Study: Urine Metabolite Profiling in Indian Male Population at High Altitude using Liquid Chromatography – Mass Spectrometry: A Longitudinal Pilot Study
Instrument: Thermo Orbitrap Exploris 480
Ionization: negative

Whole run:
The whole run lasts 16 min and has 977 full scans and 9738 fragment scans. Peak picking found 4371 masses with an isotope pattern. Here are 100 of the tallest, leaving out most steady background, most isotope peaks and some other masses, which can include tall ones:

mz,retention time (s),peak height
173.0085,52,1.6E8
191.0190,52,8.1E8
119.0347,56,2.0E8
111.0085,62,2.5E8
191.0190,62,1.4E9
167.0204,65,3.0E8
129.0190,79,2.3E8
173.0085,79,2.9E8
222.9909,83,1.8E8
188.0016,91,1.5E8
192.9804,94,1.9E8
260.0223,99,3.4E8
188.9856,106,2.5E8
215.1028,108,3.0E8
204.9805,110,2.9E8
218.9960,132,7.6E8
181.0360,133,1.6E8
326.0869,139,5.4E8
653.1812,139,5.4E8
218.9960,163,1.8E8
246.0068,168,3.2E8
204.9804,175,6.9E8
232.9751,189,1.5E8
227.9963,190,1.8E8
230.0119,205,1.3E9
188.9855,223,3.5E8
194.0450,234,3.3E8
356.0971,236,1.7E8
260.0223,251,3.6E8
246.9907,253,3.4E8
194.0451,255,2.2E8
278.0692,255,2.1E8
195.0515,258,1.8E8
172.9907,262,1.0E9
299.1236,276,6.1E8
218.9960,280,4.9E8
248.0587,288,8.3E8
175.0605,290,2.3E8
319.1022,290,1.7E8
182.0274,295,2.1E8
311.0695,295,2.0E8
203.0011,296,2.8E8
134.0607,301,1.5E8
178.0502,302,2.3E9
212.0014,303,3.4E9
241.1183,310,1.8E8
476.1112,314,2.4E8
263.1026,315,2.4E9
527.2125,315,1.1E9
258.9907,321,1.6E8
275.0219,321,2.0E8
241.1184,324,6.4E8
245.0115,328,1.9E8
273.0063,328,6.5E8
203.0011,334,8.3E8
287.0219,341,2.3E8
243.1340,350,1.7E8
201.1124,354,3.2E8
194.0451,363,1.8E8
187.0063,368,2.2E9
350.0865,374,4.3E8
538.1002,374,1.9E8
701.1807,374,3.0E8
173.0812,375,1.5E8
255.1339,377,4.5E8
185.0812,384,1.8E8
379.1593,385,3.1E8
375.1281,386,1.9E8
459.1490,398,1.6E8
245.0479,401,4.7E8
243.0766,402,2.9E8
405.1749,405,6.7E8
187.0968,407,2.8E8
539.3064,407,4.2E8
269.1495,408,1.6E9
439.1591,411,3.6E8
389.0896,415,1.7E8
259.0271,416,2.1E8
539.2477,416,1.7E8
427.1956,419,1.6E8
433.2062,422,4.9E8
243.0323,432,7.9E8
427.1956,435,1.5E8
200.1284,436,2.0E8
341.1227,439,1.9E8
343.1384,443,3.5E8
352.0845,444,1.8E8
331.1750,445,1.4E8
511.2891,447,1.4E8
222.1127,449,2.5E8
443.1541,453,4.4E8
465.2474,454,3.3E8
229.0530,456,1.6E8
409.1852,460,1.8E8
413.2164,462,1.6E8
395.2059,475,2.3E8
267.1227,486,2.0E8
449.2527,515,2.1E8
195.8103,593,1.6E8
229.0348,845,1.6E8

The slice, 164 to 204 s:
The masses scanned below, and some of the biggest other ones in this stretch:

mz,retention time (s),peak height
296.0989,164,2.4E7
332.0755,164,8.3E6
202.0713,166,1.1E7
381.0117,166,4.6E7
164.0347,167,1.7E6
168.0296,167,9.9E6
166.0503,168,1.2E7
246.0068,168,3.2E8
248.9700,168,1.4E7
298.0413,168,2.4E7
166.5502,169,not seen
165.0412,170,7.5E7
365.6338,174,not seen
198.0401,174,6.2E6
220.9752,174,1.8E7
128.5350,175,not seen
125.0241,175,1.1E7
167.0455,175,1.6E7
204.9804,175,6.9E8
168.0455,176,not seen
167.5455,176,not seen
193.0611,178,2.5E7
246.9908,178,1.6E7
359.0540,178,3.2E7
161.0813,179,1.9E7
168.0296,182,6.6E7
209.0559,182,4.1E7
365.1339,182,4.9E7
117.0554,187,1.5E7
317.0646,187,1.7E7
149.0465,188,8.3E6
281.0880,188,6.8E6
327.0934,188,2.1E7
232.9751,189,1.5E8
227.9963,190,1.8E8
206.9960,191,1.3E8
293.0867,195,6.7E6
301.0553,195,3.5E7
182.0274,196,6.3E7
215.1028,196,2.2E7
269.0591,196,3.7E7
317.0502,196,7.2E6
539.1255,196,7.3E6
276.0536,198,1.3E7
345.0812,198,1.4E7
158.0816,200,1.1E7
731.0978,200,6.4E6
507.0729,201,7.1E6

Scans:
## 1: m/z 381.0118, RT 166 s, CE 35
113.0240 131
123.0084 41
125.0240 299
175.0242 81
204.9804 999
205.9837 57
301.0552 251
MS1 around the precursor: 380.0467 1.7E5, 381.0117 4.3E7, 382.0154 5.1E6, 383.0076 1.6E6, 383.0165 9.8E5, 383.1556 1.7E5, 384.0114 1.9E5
Likely formula C12H14O12S ([M-H]-, ion C12H13O12S-). Likely class: Organooxygen compounds.
Annotated peaks: 113.0240 C5H5O3-; 125.0240 C6H5O3-; 175.0242 C6H7O6-; 204.9804 C6H5O6S-; 301.0552 C12H13O9-

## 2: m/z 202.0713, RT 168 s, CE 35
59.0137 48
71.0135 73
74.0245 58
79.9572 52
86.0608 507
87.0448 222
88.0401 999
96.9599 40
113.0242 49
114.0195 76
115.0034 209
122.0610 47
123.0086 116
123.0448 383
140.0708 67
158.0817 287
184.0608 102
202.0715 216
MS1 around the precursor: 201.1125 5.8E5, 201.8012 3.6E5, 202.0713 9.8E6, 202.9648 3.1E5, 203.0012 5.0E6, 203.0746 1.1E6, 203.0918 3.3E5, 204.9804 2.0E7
Tentatively 2-(butanoylamino)butanedioic acid, CCCC(=O)NC(CC(=O)O)C(=O)O or a related isomer (C8H13NO5, [M-H]-).
Annotated peaks: 59.0137 C2H3O2-; 71.0135 C3H3O2-; 74.0245 C2H4NO2-; 86.0608 C4H8NO-; 87.0448 C4H7O2-; 88.0401 C3H6NO2-; 113.0242 C5H5O3-; 114.0195 C4H4NO3-; 115.0034 C4H3O4-; 122.0610 C7H8NO-; 123.0448 C7H7O2-; 140.0708 C7H10NO2-; 158.0817 C7H12NO3-; 184.0608 C8H10NO4-; 202.0715 C8H12NO5- precursor
Possible structures for C8H13NO5 [M-H]- (probability): 2-(butanoylamino)butanedioic acid, CCCC(=O)NC(CC(=O)O)C(=O)O 42%; other 58%

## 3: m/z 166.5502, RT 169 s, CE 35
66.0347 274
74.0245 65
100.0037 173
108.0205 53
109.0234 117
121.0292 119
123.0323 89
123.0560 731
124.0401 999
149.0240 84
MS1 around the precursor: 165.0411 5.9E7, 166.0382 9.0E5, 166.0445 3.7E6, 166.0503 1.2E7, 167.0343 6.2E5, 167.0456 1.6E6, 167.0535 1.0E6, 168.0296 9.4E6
No confident formula. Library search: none.

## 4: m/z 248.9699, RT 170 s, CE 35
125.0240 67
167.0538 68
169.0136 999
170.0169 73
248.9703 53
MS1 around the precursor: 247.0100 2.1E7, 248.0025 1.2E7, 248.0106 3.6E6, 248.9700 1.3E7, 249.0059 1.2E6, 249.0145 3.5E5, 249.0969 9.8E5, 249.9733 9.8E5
Likely formula C7H6O8S ([M-H]-, ion C7H5O8S-). Likely class: Organic sulfuric acids and derivatives.
Annotated peaks: 125.0240 C6H5O3-; 169.0136 C7H5O5-; 248.9703 C7H5O8S- precursor
Possible structures for C7H6O8S [M-H]- (probability): 3,5-dihydroxy-4-(sulfooxy)benzoic acid, O=C(O)c1cc(O)c(OS(=O)(=O)O)c(O)c1 10%; Gallic acid 3-sulfate, O=C(O)c1cc(O)c(O)c(OS(=O)(=O)O)c1 5%; other 85%

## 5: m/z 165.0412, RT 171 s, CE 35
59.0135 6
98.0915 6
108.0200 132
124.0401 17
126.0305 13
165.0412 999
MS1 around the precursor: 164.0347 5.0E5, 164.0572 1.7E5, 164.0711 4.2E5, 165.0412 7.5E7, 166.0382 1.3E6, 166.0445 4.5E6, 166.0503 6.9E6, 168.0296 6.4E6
Ion formula C6H5N4O2-; adduct and structure open.
Annotated peaks: 59.0135 C2H3O2-; 108.0200 C4H2N3O-; 126.0305 C4H4N3O2-; 165.0412 C6H5N4O2- precursor

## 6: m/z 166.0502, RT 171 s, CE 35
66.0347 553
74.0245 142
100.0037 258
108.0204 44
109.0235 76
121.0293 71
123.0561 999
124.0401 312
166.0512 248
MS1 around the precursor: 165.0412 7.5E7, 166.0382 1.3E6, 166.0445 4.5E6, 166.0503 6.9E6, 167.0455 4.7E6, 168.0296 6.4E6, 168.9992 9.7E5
Precursor loses C2H2O to 124.0401. By mass alone: 124.0401 C6H6NO2-, 100.0037 C3H2NO3-, 74.0245 C2H4NO2-, 66.0347 C4H4N-. No confident formula. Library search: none.

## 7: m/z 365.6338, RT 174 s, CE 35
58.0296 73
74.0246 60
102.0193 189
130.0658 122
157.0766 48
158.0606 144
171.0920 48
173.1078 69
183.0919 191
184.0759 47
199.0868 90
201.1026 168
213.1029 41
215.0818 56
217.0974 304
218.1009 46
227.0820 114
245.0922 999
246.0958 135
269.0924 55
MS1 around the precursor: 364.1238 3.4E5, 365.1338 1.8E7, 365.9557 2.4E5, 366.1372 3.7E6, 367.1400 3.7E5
By mass alone: 130.0658 C9H8N-, 102.0193 C3H4NO3-, 74.0246 C2H4NO2-, 58.0296 C2H4NO-. No confident formula. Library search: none.

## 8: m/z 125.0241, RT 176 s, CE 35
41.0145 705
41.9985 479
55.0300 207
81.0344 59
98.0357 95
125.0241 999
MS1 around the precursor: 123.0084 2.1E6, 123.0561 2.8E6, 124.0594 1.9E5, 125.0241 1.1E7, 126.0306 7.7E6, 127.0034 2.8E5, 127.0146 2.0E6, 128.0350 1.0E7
Ion formula C6H5O3-; adduct and structure open. May be an in-source fragment. Some main peaks are unassigned, so the spectrum may be mixed.

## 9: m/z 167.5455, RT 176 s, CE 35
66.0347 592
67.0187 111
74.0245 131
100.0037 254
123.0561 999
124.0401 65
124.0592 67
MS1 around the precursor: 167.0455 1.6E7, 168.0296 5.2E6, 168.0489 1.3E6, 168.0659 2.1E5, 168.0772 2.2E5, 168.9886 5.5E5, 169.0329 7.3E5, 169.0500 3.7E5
No confident formula. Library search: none.

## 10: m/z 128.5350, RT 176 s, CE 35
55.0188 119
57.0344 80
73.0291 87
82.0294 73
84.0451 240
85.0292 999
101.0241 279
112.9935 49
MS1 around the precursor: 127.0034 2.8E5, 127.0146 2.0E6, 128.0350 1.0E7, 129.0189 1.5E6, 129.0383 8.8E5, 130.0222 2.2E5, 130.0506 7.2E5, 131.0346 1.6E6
No confident formula. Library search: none.

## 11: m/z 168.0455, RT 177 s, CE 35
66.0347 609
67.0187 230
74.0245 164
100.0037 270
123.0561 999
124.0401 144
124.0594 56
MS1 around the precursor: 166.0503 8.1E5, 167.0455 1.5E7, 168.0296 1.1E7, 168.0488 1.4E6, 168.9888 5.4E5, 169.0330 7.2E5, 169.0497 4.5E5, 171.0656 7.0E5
By mass alone: 74.0245 C2H4NO2-. Often a marker: 74.0245 (glycinate); isomers are possible. No confident formula. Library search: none.

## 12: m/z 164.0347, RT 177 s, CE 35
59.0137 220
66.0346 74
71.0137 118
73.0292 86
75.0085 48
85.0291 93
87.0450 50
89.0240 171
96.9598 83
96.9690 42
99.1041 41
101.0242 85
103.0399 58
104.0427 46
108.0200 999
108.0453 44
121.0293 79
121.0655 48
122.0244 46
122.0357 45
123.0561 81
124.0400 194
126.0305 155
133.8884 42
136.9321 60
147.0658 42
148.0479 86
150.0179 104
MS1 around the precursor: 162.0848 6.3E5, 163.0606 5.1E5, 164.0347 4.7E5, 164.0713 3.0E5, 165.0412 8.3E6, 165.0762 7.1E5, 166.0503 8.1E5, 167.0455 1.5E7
Tentative composition C8H6NO3-. Some main peaks are unassigned, so the spectrum may be mixed.

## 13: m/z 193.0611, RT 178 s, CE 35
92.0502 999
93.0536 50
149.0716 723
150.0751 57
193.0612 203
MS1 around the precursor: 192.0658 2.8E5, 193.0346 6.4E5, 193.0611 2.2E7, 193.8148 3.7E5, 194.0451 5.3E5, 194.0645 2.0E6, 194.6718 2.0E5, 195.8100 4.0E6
Likely formula C9H10N2O3 ([M-H]-, ion C9H9N2O3-).
Annotated peaks: 92.0502 C6H6N-; 149.0716 C8H9N2O-; 193.0612 C9H9N2O3- precursor

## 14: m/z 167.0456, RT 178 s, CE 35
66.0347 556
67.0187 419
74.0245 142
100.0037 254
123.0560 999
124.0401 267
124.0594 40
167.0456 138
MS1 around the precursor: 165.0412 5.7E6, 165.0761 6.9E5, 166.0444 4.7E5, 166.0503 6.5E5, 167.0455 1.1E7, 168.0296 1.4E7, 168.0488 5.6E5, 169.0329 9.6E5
Tentatively 2-(1H-pyrrole-2-carbonylamino)acetic acid, O=C(O)CNC(=O)c1ccc[nH]1 (C7H8N2O3, [M-H]-). Likely class: Carboxylic acids and derivatives.
Annotated peaks: 66.0347 C4H4N-; 67.0187 C4H3O-; 74.0245 C2H4NO2-; 100.0037 C3H2NO3-; 123.0560 C6H7N2O-; 124.0401 C6H6NO2-; 167.0456 C7H7N2O3- precursor
Possible structures for C7H8N2O3 [M-H]- (probability): 2-(1H-pyrrole-2-carbonylamino)acetic acid, O=C(O)CNC(=O)c1ccc[nH]1 54%; other 46%

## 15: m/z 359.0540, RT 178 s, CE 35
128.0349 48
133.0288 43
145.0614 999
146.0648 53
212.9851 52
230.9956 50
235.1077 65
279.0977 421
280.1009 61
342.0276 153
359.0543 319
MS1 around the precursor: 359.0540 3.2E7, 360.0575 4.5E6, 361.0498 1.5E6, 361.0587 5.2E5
Likely formula C13H16N2O8S ([M-H]-, ion C13H15N2O8S-). Likely class: Carboxylic acids and derivatives.
Annotated peaks: 128.0349 C5H6NO3-; 133.0288 C8H5O2-; 145.0614 C5H9N2O3-; 212.9851 C8H5O5S-; 230.9956 C8H7O6S-; 235.1077 C12H15N2O3-; 279.0977 C13H15N2O5-; 342.0276 C13H12NO8S-; 359.0543 C13H15N2O8S- precursor
Possible structures for C13H16N2O8S [M-H]- (probability): NC(=O)CCC(NC(=O)Cc1ccc(OS(=O)(=O)O)cc1)C(=O)O (in silico) 16%; NC(=O)CCC(NC(=O)Cc1cccc(OS(=O)(=O)O)c1)C(=O)O (in silico) 4%; other 80%

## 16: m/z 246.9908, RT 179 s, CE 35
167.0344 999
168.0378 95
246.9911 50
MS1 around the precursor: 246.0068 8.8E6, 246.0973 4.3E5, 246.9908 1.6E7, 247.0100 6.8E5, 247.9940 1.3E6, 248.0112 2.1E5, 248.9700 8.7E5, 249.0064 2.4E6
Likely vanillic acid sulfateacid lactone, COc1cc(C(=O)O)ccc1OS(=O)(=O)O or a close isomer (C8H8O7S, [M-H]-). Likely class: Benzene and substituted derivatives.
Annotated peaks: 167.0344 C8H7O4-; 246.9911 C8H7O7S- precursor
Possible structures for C8H8O7S [M-H]- (probability): vanillic acid sulfateacid lactone, COc1cc(C(=O)O)ccc1OS(=O)(=O)O 22%; 4-methoxy-3-(sulfooxy)benzoic acid, COc1ccc(C(=O)O)cc1OS(=O)(=O)O 10%; other 68%

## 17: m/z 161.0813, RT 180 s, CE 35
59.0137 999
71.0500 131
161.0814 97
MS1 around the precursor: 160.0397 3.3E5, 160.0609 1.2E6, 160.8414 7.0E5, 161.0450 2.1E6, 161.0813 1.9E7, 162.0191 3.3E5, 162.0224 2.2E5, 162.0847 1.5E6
Likely formula C7H14O4 ([M-H]-, ion C7H13O4-).
Annotated peaks: 59.0137 C2H3O2-; 71.0500 C4H7O-; 161.0814 C7H13O4- precursor
Possible structures for C7H14O4 [M-H]- (probability): 3,5-dihydroxy-3-methylhexanoic acid, CC(O)CC(C)(O)CC(=O)O 48%; 3,5-dihydroxy-4-methylhexanoic acid, CC(O)C(C)C(O)CC(=O)O 6%; 3,6-dihydroxyheptanoic acid, CC(O)CCC(O)CC(=O)O (in silico) 3%; other 43%

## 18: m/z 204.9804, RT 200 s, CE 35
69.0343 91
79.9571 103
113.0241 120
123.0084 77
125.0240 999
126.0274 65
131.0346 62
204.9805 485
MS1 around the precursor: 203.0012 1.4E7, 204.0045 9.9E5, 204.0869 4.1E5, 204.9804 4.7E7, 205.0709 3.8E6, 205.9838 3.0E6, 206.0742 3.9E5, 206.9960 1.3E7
Likely formula C6H6O6S ([M-H]-, ion C6H5O6S-).
Annotated peaks: 69.0343 C4H5O-; 113.0241 C5H5O3-; 125.0240 C6H5O3-; 204.9805 C6H5O6S- precursor
Possible structures for C6H6O6S [M-H]- (probability): Pyrogallol-2-O-sulfate, O=S(=O)(O)Oc1c(O)cccc1O 6%; 4-hydroxycatechol sulfate, O=S(=O)(O)Oc1cc(O)ccc1O 6%; Pyrogallol-1-O-sulphate, O=S(=O)(O)Oc1cccc(O)c1O 4%; (3,4-dihydroxyphenyl) hydrogen sulfate, O=S(=O)(O)Oc1ccc(O)c(O)c1 (in silico) 4%; other 80%

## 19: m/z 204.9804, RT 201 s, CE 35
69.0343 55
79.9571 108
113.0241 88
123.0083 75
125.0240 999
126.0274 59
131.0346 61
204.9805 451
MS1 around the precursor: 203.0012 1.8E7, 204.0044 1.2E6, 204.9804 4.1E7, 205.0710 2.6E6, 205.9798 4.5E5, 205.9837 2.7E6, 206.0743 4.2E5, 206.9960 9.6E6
Likely formula C6H6O6S ([M-H]-, ion C6H5O6S-).
Annotated peaks: 69.0343 C4H5O-; 113.0241 C5H5O3-; 125.0240 C6H5O3-; 204.9805 C6H5O6S- precursor
Possible structures for C6H6O6S [M-H]- (probability): Pyrogallol-2-O-sulfate, O=S(=O)(O)Oc1c(O)cccc1O 6%; 4-hydroxycatechol sulfate, O=S(=O)(O)Oc1cc(O)ccc1O 6%; Pyrogallol-1-O-sulphate, O=S(=O)(O)Oc1cccc(O)c1O 4%; (3,4-dihydroxyphenyl) hydrogen sulfate, O=S(=O)(O)Oc1ccc(O)c(O)c1 (in silico) 4%; other 80%

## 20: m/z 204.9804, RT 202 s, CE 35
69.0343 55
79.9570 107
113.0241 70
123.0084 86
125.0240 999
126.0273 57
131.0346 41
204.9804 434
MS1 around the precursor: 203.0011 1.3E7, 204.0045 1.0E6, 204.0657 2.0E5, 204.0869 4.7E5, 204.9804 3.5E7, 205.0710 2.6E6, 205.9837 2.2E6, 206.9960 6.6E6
Likely formula C6H6O6S ([M-H]-, ion C6H5O6S-). Likely class: Organic sulfuric acids and derivatives.
Annotated peaks: 69.0343 C4H5O-; 113.0241 C5H5O3-; 125.0240 C6H5O3-; 204.9804 C6H5O6S- precursor
Possible structures for C6H6O6S [M-H]- (probability): Pyrogallol-2-O-sulfate, O=S(=O)(O)Oc1c(O)cccc1O 6%; 4-hydroxycatechol sulfate, O=S(=O)(O)Oc1cc(O)ccc1O 6%; Pyrogallol-1-O-sulphate, O=S(=O)(O)Oc1cccc(O)c1O 4%; (3,4-dihydroxyphenyl) hydrogen sulfate, O=S(=O)(O)Oc1ccc(O)c(O)c1 (in silico) 4%; other 80%

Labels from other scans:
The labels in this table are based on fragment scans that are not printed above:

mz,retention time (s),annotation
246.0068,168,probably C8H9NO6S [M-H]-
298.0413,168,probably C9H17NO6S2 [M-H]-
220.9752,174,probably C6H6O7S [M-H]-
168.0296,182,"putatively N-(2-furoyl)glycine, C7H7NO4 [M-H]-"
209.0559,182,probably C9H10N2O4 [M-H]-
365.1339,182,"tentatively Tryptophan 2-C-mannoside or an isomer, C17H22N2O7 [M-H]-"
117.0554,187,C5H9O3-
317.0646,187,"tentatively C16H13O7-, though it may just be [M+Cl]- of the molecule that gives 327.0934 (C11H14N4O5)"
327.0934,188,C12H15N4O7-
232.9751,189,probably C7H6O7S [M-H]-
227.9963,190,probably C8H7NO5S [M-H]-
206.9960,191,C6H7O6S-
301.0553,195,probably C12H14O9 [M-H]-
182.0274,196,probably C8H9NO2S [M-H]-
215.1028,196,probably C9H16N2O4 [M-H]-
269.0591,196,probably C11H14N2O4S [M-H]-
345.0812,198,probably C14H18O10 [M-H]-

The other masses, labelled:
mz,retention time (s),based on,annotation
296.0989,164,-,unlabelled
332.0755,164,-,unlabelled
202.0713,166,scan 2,"tentatively 2-(butanoylamino)butanedioic acid or an isomer, C8H13NO5 [M-H]-"
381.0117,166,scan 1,probably C12H14O12S [M-H]-
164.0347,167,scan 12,tentatively C8H6NO3- (the spectrum may be mixed)
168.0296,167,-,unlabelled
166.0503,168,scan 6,unlabelled
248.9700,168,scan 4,probably C7H6O8S [M-H]-
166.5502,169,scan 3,unlabelled
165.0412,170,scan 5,C6H5N4O2-
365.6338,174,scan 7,unlabelled
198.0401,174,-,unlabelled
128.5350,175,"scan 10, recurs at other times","unlabelled (perhaps background, or a peak's tail)"
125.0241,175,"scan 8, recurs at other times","probably C6H5O3- (the spectrum may be mixed) (perhaps background, or a peak's tail)"
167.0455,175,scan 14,"tentatively 2-(1H-pyrrole-2-carbonylamino)acetic acid, C7H8N2O3 [M-H]-"
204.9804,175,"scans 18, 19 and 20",probably C6H6O6S [M-H]-
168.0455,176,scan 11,unlabelled
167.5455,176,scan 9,unlabelled
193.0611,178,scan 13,probably C9H10N2O3 [M-H]-
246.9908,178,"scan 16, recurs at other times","likely vanillic acid sulfateacid lactone or an isomer, C8H8O7S [M-H]- (perhaps background, or a peak's tail)"
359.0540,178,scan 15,probably C13H16N2O8S [M-H]-
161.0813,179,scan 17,probably C7H14O4 [M-H]-
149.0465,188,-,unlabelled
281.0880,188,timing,probably [M-H]- of the molecule that gives 327.0934 (C11H14N4O5)
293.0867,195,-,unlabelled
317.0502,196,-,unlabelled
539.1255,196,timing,probably [2M-H]- of the molecule that gives 269.0591 (C11H14N2O4S)
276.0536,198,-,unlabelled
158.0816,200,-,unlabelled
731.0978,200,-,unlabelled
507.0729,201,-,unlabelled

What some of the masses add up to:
- At 188 s, 2 masses probably come from one molecule, C11H14N4O5: 327.0934 [M+HCOO]- and 281.0880 [M-H]-.
- At 196 s, 2 masses probably come from one molecule, C11H14N2O4S: 269.0591 [M-H]- and 539.1255 [2M-H]-.